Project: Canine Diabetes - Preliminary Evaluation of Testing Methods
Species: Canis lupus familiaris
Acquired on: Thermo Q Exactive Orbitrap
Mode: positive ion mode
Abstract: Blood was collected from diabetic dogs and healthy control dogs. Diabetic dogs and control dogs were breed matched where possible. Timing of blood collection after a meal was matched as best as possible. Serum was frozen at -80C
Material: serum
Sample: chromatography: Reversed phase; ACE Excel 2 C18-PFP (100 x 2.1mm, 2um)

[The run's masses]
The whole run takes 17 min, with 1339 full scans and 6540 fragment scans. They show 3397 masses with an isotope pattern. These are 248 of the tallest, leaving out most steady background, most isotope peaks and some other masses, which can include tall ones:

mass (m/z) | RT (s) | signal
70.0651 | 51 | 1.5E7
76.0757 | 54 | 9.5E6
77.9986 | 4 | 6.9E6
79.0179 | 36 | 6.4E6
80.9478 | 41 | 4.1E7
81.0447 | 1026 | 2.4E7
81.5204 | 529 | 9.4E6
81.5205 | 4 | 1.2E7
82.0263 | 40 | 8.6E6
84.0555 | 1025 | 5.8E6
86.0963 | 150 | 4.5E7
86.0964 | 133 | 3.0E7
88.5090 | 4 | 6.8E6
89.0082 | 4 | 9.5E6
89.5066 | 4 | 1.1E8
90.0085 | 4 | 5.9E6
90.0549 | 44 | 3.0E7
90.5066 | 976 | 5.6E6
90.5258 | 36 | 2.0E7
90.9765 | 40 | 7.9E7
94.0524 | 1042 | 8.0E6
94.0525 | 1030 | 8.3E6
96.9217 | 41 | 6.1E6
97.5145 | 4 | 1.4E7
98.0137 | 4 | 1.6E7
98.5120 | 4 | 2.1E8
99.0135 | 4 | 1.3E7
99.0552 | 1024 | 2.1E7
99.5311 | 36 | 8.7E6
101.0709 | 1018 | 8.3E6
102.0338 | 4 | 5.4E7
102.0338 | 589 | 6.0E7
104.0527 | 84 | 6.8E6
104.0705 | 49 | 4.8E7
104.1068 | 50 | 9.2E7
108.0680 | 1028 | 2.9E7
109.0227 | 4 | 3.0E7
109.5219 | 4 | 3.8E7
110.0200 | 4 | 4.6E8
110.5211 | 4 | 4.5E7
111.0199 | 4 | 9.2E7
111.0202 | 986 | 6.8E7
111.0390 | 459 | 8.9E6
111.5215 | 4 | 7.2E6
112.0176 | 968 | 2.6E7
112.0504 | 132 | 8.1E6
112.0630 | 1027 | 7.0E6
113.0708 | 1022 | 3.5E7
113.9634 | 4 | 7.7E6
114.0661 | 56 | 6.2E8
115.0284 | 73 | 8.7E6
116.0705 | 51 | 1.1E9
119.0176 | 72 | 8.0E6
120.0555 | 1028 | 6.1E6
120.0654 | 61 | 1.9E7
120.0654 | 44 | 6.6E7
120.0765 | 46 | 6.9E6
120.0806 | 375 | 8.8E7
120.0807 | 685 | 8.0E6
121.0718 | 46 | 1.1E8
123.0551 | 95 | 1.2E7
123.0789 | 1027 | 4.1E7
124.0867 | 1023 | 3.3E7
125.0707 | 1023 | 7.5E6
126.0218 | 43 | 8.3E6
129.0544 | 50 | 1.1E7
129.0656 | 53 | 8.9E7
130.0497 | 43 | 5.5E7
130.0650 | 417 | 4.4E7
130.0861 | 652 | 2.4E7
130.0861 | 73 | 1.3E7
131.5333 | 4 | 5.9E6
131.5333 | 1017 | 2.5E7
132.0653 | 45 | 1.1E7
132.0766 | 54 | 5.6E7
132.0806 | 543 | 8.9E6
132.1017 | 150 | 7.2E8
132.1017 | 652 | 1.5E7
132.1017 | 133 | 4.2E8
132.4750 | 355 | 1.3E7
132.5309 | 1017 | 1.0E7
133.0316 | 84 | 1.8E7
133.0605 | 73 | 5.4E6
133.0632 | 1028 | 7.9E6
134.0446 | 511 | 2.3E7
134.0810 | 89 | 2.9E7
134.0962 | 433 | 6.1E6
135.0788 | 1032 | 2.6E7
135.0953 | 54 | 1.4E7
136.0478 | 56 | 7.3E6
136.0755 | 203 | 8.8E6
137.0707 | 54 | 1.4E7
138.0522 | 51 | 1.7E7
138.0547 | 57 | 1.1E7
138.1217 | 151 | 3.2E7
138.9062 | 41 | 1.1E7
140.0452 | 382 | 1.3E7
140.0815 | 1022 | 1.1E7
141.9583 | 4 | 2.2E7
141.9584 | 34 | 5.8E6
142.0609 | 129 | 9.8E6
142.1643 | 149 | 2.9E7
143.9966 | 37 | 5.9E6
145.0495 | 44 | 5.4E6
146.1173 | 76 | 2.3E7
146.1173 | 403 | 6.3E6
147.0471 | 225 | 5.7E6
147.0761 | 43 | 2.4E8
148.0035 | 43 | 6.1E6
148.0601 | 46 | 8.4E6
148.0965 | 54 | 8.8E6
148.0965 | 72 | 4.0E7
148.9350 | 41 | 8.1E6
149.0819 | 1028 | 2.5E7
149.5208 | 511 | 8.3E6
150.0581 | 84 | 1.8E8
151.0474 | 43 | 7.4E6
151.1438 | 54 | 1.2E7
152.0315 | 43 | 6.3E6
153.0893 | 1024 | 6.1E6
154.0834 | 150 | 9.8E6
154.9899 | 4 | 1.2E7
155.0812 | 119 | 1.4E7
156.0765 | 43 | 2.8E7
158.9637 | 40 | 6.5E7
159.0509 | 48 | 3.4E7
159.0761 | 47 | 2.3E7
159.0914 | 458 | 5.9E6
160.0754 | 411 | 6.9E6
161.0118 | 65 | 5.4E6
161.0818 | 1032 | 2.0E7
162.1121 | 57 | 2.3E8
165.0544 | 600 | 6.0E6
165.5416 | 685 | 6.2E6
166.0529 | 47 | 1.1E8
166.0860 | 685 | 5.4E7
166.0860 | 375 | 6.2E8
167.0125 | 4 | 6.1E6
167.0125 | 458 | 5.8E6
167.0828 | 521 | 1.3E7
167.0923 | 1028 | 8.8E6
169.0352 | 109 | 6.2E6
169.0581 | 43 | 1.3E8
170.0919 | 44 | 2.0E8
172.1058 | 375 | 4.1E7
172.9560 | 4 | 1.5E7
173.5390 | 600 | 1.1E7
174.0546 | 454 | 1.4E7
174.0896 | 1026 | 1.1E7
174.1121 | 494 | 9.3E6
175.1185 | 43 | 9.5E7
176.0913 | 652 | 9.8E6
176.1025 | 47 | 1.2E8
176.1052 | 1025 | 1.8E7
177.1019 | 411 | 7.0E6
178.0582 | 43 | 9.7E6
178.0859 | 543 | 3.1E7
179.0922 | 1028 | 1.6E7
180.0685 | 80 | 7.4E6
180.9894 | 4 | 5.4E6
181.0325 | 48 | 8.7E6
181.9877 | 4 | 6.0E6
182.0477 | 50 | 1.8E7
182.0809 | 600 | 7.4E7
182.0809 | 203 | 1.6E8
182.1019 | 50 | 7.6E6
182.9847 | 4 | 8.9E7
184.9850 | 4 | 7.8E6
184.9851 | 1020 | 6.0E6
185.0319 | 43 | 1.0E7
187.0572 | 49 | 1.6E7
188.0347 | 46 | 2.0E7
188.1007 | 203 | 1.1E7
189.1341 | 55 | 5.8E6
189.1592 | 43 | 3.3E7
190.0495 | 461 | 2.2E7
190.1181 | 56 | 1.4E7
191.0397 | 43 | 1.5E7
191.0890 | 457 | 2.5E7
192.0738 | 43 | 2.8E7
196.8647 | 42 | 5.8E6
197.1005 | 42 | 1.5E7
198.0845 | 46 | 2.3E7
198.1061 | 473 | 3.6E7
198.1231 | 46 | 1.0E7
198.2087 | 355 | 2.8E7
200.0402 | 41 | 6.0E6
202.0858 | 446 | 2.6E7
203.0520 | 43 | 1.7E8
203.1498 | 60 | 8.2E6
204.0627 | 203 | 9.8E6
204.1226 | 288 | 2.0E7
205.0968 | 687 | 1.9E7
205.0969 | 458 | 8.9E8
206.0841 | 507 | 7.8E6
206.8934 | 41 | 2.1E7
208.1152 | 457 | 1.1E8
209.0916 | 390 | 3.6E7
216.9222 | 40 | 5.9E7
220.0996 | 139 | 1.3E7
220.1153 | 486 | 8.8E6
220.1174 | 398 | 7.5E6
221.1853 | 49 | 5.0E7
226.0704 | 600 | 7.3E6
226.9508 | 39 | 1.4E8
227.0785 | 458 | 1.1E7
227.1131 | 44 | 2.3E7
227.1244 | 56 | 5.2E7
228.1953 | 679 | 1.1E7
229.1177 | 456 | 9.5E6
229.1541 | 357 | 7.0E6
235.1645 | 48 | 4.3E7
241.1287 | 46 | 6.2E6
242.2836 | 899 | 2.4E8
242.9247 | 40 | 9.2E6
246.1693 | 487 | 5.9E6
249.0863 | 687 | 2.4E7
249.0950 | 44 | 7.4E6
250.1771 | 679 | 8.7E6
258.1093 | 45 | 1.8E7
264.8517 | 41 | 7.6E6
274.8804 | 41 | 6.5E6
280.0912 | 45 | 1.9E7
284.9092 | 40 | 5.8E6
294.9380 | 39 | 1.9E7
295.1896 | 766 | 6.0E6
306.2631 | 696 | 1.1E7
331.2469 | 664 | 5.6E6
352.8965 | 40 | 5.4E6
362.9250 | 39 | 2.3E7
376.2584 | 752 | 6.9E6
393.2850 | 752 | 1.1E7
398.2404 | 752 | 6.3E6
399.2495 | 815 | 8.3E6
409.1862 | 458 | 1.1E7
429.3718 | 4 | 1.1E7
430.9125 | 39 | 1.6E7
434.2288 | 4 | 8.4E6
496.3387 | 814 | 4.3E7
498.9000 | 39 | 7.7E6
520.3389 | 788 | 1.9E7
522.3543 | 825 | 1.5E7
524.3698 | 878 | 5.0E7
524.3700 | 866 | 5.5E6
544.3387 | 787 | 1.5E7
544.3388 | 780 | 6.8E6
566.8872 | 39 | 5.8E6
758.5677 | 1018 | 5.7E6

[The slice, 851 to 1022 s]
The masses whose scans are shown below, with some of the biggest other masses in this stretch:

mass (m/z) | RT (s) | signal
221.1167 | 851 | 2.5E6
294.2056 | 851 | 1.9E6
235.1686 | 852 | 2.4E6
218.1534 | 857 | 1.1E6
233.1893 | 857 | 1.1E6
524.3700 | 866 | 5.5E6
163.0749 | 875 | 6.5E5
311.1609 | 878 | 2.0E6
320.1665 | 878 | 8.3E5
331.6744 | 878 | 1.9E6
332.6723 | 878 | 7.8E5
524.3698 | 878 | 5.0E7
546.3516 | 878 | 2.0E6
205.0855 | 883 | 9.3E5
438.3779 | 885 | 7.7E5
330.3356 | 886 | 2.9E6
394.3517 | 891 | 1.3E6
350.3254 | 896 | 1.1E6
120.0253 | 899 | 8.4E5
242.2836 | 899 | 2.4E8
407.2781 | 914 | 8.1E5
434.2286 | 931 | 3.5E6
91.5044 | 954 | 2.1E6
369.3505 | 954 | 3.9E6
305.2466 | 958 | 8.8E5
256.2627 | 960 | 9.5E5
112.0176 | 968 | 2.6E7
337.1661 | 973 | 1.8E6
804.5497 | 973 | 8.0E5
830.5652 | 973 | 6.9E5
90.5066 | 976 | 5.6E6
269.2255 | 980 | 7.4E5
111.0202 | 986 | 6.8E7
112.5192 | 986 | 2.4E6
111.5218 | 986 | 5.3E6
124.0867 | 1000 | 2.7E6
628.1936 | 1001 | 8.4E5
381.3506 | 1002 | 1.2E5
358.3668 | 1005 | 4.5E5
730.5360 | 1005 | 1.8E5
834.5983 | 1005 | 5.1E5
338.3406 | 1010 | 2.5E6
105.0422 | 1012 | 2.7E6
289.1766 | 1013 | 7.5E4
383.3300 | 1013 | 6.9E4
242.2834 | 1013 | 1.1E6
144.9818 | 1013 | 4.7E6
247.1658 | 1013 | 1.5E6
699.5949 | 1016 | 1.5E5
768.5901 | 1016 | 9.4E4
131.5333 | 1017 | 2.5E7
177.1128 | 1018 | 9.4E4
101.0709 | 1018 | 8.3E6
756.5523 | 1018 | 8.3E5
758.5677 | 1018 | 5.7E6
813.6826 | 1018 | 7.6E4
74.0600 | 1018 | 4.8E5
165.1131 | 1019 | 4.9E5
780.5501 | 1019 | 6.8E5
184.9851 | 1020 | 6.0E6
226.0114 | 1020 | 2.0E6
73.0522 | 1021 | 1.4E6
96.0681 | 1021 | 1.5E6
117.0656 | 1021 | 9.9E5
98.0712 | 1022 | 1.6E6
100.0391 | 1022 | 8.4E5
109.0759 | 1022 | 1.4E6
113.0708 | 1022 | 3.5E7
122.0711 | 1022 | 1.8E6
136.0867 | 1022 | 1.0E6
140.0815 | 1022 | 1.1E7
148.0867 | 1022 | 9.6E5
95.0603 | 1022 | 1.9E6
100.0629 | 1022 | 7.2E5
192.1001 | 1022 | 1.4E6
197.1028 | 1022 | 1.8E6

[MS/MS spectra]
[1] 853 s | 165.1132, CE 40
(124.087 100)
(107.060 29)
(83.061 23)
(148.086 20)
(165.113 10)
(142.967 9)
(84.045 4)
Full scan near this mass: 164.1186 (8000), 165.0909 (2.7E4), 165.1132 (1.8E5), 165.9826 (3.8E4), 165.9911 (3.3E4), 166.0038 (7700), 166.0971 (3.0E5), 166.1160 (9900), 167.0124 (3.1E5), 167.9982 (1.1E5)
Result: Ion formula C8H13N4+; adduct and structure open.
Peaks:
  165.113 = precursor
  148.086 = C8H10N3+ (loss of NH3)
  124.087 = C6H10N3+ (loss of C2H3N)
  107.060 = C6H7N2+ (loss of C2H6N2)
  83.061 = C4H7N2+ (loss of C4H6N2)

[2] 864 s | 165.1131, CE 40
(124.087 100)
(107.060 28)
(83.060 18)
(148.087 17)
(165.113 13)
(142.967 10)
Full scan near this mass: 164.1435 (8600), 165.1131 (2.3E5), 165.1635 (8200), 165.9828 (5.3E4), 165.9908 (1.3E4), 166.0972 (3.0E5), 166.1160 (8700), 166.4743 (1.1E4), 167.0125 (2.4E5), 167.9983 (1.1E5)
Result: Ion formula C8H13N4+; adduct and structure open.
Peaks:
  165.113 = precursor
  148.087 = C8H10N3+ (loss of NH3)
  124.087 = C6H10N3+ (loss of C2H3N)
  107.060 = C6H7N2+ (loss of C2H6N2)
  83.060 = C4H7N2+ (loss of C4H6N2)

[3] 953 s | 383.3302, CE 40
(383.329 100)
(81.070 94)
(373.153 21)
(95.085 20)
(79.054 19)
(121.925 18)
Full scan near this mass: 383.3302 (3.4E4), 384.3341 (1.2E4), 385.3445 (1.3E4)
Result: Ion formula C27H43O+; adduct and structure open. Likely class: Steroids and steroid derivatives.
Candidates, with the chance of each:
  3,5-cholestadien-7-one, CC(C)CCCC(C)C1CCC2C3C(=O)C=C4C=CCCC4(C)C3CCC12C as [M+H]+ (35%)
  CC(C)CCCC(C)C1CCC2C3C(C=O)=C4C=CCCC4(C)C3CCC12C as [M+H]+ (10%)
  CC(C)CCCC(C)C1CCC2C3C(O)C4OC45CC(O)CCC5(C)C3CCC12C as [M+H-2H2O]+ (7%)
  CC(C)CCCC(C)C1CCC2C3CC(=O)C4=CC=CCC4(C)C3CCC12C as [M+H]+ (5%)
  other (43%)
Peaks:
  383.329 = precursor
  95.085 = C7H11+
  81.070 = C6H9+
  79.054 = C6H7+

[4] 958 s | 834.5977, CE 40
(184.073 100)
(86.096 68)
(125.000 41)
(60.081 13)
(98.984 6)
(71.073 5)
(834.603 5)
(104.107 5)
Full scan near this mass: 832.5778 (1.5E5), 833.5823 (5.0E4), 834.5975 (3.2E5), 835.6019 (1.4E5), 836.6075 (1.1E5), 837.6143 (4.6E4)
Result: [M+H]+ of PC 40:6, C48H84NO8P (rule-based lipid annotation).
Peaks:
  834.603 = precursor
  184.073 = C5H15NO4P+
  125.000 = C2H6O4P+
  104.107 = C5H14NO+
  98.984 = H4O4P+
  86.096 = C5H12N+
  60.081 = C3H10N+

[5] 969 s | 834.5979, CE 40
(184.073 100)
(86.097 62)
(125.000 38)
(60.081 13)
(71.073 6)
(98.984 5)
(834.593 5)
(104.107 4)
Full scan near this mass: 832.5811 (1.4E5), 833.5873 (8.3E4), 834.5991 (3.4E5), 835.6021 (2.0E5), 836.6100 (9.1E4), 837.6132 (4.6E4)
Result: Lipid: PC 40:6 (C48H84NO8P, [M+H]+).
Peaks:
  834.593 = precursor
  184.073 = C5H15NO4P+
  125.000 = C2H6O4P+
  104.107 = C5H14NO+
  98.984 = H4O4P+
  86.097 = C5H12N+
  60.081 = C3H10N+

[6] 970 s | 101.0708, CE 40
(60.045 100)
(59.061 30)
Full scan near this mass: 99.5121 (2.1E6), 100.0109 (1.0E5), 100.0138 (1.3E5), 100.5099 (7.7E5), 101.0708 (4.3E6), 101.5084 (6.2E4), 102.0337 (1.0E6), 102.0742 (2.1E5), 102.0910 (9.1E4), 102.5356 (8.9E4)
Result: Ion formula C4H9N2O+; adduct and structure open.
Peaks:
  60.045 = C2H6NO+ (loss of C2H3N)
  59.061 = C2H7N2+ (loss of C2H2O)

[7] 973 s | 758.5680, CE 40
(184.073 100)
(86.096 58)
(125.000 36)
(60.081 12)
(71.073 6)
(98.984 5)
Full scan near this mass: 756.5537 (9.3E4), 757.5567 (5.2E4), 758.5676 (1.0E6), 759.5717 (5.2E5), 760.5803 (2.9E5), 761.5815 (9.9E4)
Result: Level 3: PC 34:2 | C42H80NO8P | [M+H]+.
Peaks:
  184.073 = C5H15NO4P+
  125.000 = C2H6O4P+
  98.984 = H4O4P+
  86.096 = C5H12N+
  60.081 = C3H10N+

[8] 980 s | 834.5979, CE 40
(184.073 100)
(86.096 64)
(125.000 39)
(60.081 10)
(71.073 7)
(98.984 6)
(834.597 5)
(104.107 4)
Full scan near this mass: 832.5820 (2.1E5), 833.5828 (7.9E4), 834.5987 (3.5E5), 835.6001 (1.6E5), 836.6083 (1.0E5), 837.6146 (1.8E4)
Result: PC 40:6, C48H84NO8P, [M+H]+; phosphatidylcholine by its class-specific fragments.
Peaks:
  834.597 = precursor
  184.073 = C5H15NO4P+
  125.000 = C2H6O4P+
  104.107 = C5H14NO+
  98.984 = H4O4P+
  86.096 = C5H12N+
  60.081 = C3H10N+

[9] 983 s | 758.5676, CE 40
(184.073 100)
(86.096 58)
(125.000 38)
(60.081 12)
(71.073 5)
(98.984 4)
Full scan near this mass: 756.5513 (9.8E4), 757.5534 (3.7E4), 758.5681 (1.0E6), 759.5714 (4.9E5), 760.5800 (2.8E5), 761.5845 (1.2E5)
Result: Fragments are those of a phosphatidylcholine. Mass fits PC 34:2, C42H80NO8P, as [M+H]+.
Peaks:
  184.073 = C5H15NO4P+
  125.000 = C2H6O4P+
  98.984 = H4O4P+
  86.096 = C5H12N+
  60.081 = C3H10N+

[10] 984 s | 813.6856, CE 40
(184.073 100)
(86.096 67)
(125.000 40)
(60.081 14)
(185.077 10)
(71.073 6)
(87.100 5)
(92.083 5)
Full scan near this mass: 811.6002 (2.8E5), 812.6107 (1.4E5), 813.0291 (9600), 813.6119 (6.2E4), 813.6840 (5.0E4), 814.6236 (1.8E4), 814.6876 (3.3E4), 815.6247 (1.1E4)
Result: [M+H]+ of SM 42:2;O2, C47H93N2O6P.
Peaks:
  184.073 = C5H15NO4P+
  125.000 = C2H6O4P+
  86.096 = C5H12N+
  60.081 = C3H10N+

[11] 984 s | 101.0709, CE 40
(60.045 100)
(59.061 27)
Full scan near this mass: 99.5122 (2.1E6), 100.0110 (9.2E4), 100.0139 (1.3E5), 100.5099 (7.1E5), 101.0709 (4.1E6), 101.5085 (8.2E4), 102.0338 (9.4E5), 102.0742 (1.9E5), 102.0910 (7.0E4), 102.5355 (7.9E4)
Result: Ion formula C4H9N2O+; adduct and structure open.
Peaks:
  60.045 = C2H6NO+ (loss of C2H3N)
  59.061 = C2H7N2+ (loss of C2H2O)

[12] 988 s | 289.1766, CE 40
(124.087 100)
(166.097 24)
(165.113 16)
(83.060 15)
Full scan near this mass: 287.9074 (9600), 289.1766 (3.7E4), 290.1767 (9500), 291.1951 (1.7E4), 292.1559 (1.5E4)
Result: Likely formula C14H20N6O ([M+H]+, ion C14H21N6O+).
Peaks:
  166.097 = C8H12N3O+
  165.113 = C8H13N4+
  124.087 = C6H10N3+
  83.060 = C4H7N2+

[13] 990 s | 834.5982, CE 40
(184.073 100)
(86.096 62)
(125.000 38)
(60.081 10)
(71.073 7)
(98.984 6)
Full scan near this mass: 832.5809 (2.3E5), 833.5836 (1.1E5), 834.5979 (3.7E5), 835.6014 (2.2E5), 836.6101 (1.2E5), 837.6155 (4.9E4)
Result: [M+H]+ of PC 40:6, C48H84NO8P (rule-based lipid annotation).
Peaks:
  184.073 = C5H15NO4P+
  125.000 = C2H6O4P+
  98.984 = H4O4P+
  86.096 = C5H12N+
  60.081 = C3H10N+

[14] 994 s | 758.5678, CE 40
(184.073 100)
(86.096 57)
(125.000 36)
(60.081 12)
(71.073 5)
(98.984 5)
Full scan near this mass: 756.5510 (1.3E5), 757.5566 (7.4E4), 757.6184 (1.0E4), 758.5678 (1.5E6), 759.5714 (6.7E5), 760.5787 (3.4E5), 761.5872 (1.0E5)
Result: Level 3: PC 34:2 | C42H80NO8P | [M+H]+.
Peaks:
  184.073 = C5H15NO4P+
  125.000 = C2H6O4P+
  98.984 = H4O4P+
  86.096 = C5H12N+
  60.081 = C3H10N+

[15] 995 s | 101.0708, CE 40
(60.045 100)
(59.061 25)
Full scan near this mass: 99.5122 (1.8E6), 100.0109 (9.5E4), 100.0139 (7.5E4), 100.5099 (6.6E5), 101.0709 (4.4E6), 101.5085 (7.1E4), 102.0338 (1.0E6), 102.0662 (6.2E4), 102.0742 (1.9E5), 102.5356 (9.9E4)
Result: Ion formula C4H9N2O+; adduct and structure open.
Peaks:
  60.045 = C2H6NO+ (loss of C2H3N)
  59.061 = C2H7N2+ (loss of C2H2O)

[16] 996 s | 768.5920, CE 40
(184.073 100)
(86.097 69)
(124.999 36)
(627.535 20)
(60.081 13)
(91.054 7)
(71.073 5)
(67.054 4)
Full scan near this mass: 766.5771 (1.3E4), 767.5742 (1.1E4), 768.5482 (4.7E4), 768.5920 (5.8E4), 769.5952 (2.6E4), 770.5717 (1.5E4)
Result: ether phosphatidylcholine; PC O-36:4; C44H82NO7P; [M+H]+.
Peaks:
  627.535 = C41H71O4+
  184.073 = C5H15NO4P+
  124.999 = C2H6O4P+
  91.054 = C7H7+
  86.097 = C5H12N+
  67.054 = C5H7+
  60.081 = C3H10N+

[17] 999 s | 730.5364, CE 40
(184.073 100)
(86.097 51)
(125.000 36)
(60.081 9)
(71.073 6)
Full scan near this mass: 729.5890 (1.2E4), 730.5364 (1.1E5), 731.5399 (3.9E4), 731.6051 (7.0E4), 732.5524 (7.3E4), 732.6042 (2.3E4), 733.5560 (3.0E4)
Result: Level 3: PC 32:2 | C40H76NO8P | [M+H]+.
Peaks:
  184.073 = C5H15NO4P+
  125.000 = C2H6O4P+
  86.097 = C5H12N+
  60.081 = C3H10N+

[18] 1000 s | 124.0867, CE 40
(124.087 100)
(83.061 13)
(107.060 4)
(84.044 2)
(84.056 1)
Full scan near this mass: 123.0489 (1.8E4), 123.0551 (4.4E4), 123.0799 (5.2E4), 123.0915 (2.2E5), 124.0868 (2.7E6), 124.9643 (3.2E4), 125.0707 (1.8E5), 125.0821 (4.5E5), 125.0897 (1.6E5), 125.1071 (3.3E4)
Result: Ion formula C6H10N3+; adduct and structure open.
Peaks:
  124.087 = precursor
  107.060 = C6H7N2+ (loss of NH3)
  84.056 = C3H6N3+ (loss of C3H4)
  83.061 = C4H7N2+ (loss of C2H3N)

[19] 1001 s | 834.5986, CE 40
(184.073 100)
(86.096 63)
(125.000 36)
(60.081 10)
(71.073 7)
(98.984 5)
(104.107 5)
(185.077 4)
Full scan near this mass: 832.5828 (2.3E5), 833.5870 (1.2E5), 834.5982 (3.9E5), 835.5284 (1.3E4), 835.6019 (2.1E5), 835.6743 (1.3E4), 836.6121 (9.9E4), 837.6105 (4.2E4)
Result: PC 40:6, C48H84NO8P, [M+H]+; phosphatidylcholine by its class-specific fragments.
Peaks:
  184.073 = C5H15NO4P+
  125.000 = C2H6O4P+
  104.107 = C5H14NO+
  98.984 = H4O4P+
  86.096 = C5H12N+
  60.081 = C3H10N+

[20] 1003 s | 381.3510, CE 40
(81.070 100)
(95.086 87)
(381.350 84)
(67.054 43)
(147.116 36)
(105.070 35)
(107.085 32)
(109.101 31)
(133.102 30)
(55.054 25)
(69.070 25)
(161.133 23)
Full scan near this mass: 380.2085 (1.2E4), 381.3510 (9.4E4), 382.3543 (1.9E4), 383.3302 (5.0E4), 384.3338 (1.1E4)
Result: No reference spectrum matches. Formula: undetermined.

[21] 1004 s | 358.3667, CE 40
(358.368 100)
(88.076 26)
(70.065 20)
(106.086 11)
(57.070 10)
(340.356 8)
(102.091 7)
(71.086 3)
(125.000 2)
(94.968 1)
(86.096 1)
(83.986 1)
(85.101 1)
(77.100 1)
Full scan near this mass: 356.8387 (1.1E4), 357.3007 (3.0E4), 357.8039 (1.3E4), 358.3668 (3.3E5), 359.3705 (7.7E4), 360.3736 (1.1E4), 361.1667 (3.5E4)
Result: Ion formula C22H48NO2+; adduct and structure open.
Peaks:
  358.368 = precursor
  85.101 = C6H13+
  71.086 = C5H11+
  57.070 = C4H9+

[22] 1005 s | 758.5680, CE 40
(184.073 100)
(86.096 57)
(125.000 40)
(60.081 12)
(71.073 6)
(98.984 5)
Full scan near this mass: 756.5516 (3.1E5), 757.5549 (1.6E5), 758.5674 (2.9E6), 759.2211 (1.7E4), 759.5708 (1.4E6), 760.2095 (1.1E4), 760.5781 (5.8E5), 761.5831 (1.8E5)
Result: Lipid: PC 34:2 (C42H80NO8P, [M+H]+). Sum composition; the individual chains are not resolved.
Peaks:
  184.073 = C5H15NO4P+
  125.000 = C2H6O4P+
  98.984 = H4O4P+
  86.096 = C5H12N+
  60.081 = C3H10N+

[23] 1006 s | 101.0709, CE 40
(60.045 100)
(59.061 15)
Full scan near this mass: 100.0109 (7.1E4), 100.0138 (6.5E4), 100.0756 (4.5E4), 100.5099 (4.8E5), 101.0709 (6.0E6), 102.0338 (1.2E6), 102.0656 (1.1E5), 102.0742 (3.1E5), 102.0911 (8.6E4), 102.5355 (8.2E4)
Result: Ion formula C4H9N2O+; adduct and structure open.
Peaks:
  60.045 = C2H6NO+ (loss of C2H3N)
  59.061 = C2H7N2+ (loss of C2H2O)

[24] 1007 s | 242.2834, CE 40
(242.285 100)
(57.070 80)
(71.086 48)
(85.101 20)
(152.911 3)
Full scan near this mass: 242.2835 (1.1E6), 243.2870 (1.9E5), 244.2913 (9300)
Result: Ion formula C16H36N+; adduct and structure open. Likely class: Organonitrogen compounds.
Peaks:
  242.285 = precursor
  85.101 = C6H13+
  71.086 = C5H11+
  57.070 = C4H9+

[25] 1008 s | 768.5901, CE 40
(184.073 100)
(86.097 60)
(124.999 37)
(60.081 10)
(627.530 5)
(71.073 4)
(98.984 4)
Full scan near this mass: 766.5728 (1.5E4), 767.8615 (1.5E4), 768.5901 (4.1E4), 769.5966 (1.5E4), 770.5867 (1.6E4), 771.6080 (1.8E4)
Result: Ion formula C44H83NO7P+; adduct and structure open. Likely class: Glycerophospholipids.
Peaks:
  184.073 = C5H15NO4P+
  124.999 = C2H6O4P+
  98.984 = H4O4P+
  86.097 = C5H12N+
  60.081 = C3H10N+

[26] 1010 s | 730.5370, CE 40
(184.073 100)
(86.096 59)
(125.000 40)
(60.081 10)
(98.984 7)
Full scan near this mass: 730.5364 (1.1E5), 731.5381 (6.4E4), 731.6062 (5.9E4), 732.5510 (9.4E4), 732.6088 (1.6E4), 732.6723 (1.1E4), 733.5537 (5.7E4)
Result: Fragments are those of a phosphatidylcholine. Mass fits PC 32:2, C40H76NO8P, as [M+H]+.
Peaks:
  184.073 = C5H15NO4P+
  125.000 = C2H6O4P+
  98.984 = H4O4P+
  86.096 = C5H12N+
  60.081 = C3H10N+

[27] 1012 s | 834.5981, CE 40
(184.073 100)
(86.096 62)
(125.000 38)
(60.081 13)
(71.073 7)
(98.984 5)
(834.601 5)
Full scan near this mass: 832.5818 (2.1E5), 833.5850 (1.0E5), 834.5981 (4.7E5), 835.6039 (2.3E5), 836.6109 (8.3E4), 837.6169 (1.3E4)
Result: Fragments are those of a phosphatidylcholine. Mass fits PC 40:6, C48H84NO8P, as [M+H]+.
Peaks:
  834.601 = precursor
  184.073 = C5H15NO4P+
  125.000 = C2H6O4P+
  98.984 = H4O4P+
  86.096 = C5H12N+
  60.081 = C3H10N+

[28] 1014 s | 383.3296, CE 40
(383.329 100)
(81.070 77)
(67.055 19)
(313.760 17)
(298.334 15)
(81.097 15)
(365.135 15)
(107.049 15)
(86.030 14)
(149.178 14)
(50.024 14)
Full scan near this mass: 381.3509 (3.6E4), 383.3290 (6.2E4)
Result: Best ion formula, uncertain: C27H43O+.
Candidates, with the chance of each:
  CC(C)CCCC(C)C1CCC2C3C(C=O)=C4C=CCCC4(C)C3CCC12C as [M+H]+ (17%)
  CC(C)CCCC(C)C1CCC2C3CC(=O)C4=CC=CCC4(C)C3CCC12C as [M+H]+ (5%)
  CC(C)CCCC(C)C1CCC2C3C=CC4(OO)CC(O)CCC4(C)C3CCC12C as [M+H-2H2O]+ (4%)
  other (74%)
Peaks:
  383.329 = precursor
  107.049 = C7H7O+
  81.070 = C6H9+
  67.055 = C5H7+

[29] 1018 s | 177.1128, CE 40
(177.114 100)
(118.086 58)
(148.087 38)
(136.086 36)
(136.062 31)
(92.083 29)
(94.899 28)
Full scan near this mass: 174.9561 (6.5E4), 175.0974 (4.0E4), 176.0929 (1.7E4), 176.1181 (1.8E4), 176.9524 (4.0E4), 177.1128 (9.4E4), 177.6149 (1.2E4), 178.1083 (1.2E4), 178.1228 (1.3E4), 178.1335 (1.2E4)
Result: Best ion formula, uncertain: C9H13N4+. Another ion of the same compound would help confirm this.

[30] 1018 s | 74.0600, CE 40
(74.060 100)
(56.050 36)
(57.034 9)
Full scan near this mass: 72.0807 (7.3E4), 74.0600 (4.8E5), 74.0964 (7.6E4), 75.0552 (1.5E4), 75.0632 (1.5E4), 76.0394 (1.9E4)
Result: [M+H]+ of C3H7NO; best candidate, uncertain: Aminoacetone, CC(=O)CN.
Candidates for C3H7NO [M+H]+, with the chance of each:
  Aminoacetone, CC(=O)CN (52%)
  other (48%)
Peaks:
  74.060 = precursor
  57.034 = C3H5O+ (loss of NH3)
  56.050 = C3H6N+ (loss of H2O)

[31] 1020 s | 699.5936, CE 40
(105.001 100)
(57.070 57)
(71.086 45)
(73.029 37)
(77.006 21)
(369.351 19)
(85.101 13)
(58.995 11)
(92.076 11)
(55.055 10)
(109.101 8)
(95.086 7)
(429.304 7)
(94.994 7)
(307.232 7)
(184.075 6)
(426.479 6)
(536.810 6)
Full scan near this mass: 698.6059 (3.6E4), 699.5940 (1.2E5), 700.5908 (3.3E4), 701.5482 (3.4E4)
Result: Likely formula C42H82O5S ([M+H]+, ion C42H83O5S+). A better scan would help confirm this.
Peaks:
  429.304 = C24H45O4S+
  369.351 = C27H45+
  109.101 = C8H13+
  105.001 = C3H5O2S+
  95.086 = C7H11+
  94.994 = C5H3S+
  85.101 = C6H13+
  77.006 = C2H5OS+
  73.029 = C3H5O2+
  71.086 = C5H11+
  58.995 = C2H3S+
  57.070 = C4H9+
  55.055 = C4H7+

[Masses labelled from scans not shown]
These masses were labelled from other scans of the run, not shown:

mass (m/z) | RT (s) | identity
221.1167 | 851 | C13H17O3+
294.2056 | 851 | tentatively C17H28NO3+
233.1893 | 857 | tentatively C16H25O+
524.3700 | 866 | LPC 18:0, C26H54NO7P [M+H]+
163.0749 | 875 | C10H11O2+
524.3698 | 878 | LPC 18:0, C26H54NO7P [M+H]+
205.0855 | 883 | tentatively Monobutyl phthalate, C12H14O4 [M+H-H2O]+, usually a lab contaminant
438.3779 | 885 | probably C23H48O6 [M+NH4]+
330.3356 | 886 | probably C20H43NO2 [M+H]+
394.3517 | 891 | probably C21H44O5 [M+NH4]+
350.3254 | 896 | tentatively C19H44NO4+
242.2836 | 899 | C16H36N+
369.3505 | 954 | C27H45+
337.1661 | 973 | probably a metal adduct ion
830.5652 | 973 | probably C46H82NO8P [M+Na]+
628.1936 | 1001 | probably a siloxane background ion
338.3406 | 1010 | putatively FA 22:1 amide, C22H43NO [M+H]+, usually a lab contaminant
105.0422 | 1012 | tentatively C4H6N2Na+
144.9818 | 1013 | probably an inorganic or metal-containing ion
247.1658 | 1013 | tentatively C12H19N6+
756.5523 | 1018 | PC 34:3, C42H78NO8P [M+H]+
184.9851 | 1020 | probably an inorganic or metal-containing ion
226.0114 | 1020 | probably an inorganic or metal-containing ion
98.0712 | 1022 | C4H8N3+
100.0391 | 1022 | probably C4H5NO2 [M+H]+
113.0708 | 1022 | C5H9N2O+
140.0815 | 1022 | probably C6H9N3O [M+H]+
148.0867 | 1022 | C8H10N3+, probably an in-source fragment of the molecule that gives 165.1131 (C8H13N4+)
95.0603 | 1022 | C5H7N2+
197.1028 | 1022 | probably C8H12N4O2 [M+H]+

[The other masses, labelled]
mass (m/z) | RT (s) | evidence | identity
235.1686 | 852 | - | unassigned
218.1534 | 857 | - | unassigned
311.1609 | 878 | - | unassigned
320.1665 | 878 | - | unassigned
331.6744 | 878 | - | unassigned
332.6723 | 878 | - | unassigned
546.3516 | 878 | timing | probably [M+Na]+ of the molecule that gives 524.3698 (LPC 18:0)
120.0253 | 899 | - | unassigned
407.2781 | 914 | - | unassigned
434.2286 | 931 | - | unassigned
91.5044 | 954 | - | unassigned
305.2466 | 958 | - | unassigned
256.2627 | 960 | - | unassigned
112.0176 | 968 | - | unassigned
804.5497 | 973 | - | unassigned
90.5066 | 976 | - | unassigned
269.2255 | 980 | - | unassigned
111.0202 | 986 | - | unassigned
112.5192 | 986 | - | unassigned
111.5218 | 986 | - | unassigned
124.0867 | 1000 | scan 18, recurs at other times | C6H10N3+ (perhaps background, or a peak's tail)
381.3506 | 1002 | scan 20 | unassigned
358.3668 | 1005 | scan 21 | C22H48NO2+
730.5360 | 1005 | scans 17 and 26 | PC 32:2, C40H76NO8P [M+H]+
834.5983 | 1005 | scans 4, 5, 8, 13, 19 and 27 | PC 40:6, C48H84NO8P [M+H]+
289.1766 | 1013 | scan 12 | probably C14H20N6O [M+H]+
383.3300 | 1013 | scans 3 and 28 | C27H43O+
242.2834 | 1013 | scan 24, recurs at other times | C16H36N+ (perhaps background, or a peak's tail)
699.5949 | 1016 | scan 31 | probably C42H82O5S [M+H]+
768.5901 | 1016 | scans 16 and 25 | PC O-36:4, C44H82NO7P [M+H]+
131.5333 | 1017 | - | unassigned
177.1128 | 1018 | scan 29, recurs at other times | tentatively C9H13N4+ (perhaps background, or a peak's tail)
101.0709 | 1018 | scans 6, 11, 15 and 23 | C4H9N2O+
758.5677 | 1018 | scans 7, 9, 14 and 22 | PC 34:2, C42H80NO8P [M+H]+
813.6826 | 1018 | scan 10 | SM 42:2;O2, C47H93N2O6P [M+H]+
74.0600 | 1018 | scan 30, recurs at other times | tentatively Aminoacetone, C3H7NO [M+H]+ (perhaps background, or a peak's tail)
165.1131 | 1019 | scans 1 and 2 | C8H13N4+
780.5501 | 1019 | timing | probably [M+Na]+ of the molecule that gives 758.5677 (PC 34:2)
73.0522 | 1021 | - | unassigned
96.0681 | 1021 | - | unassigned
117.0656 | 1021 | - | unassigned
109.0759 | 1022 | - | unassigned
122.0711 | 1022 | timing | probably [M+H-H2O]+ of the molecule that gives 140.0815 (C6H9N3O)
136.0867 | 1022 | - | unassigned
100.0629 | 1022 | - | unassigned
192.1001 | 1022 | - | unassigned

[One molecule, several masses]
- At 878 s, 2 masses probably come from one molecule, LPC 18:0 (C26H54NO7P): 524.3698 [M+H]+ and 546.3516 [M+Na]+.
- At 1018 s, 2 masses probably come from one molecule, PC 34:2 (C42H80NO8P): 758.5677 [M+H]+ and 780.5501 [M+Na]+.
- At 1022 s, 2 masses probably come from one molecule, C6H9N3O: 140.0815 [M+H]+ and 122.0711 [M+H-H2O]+.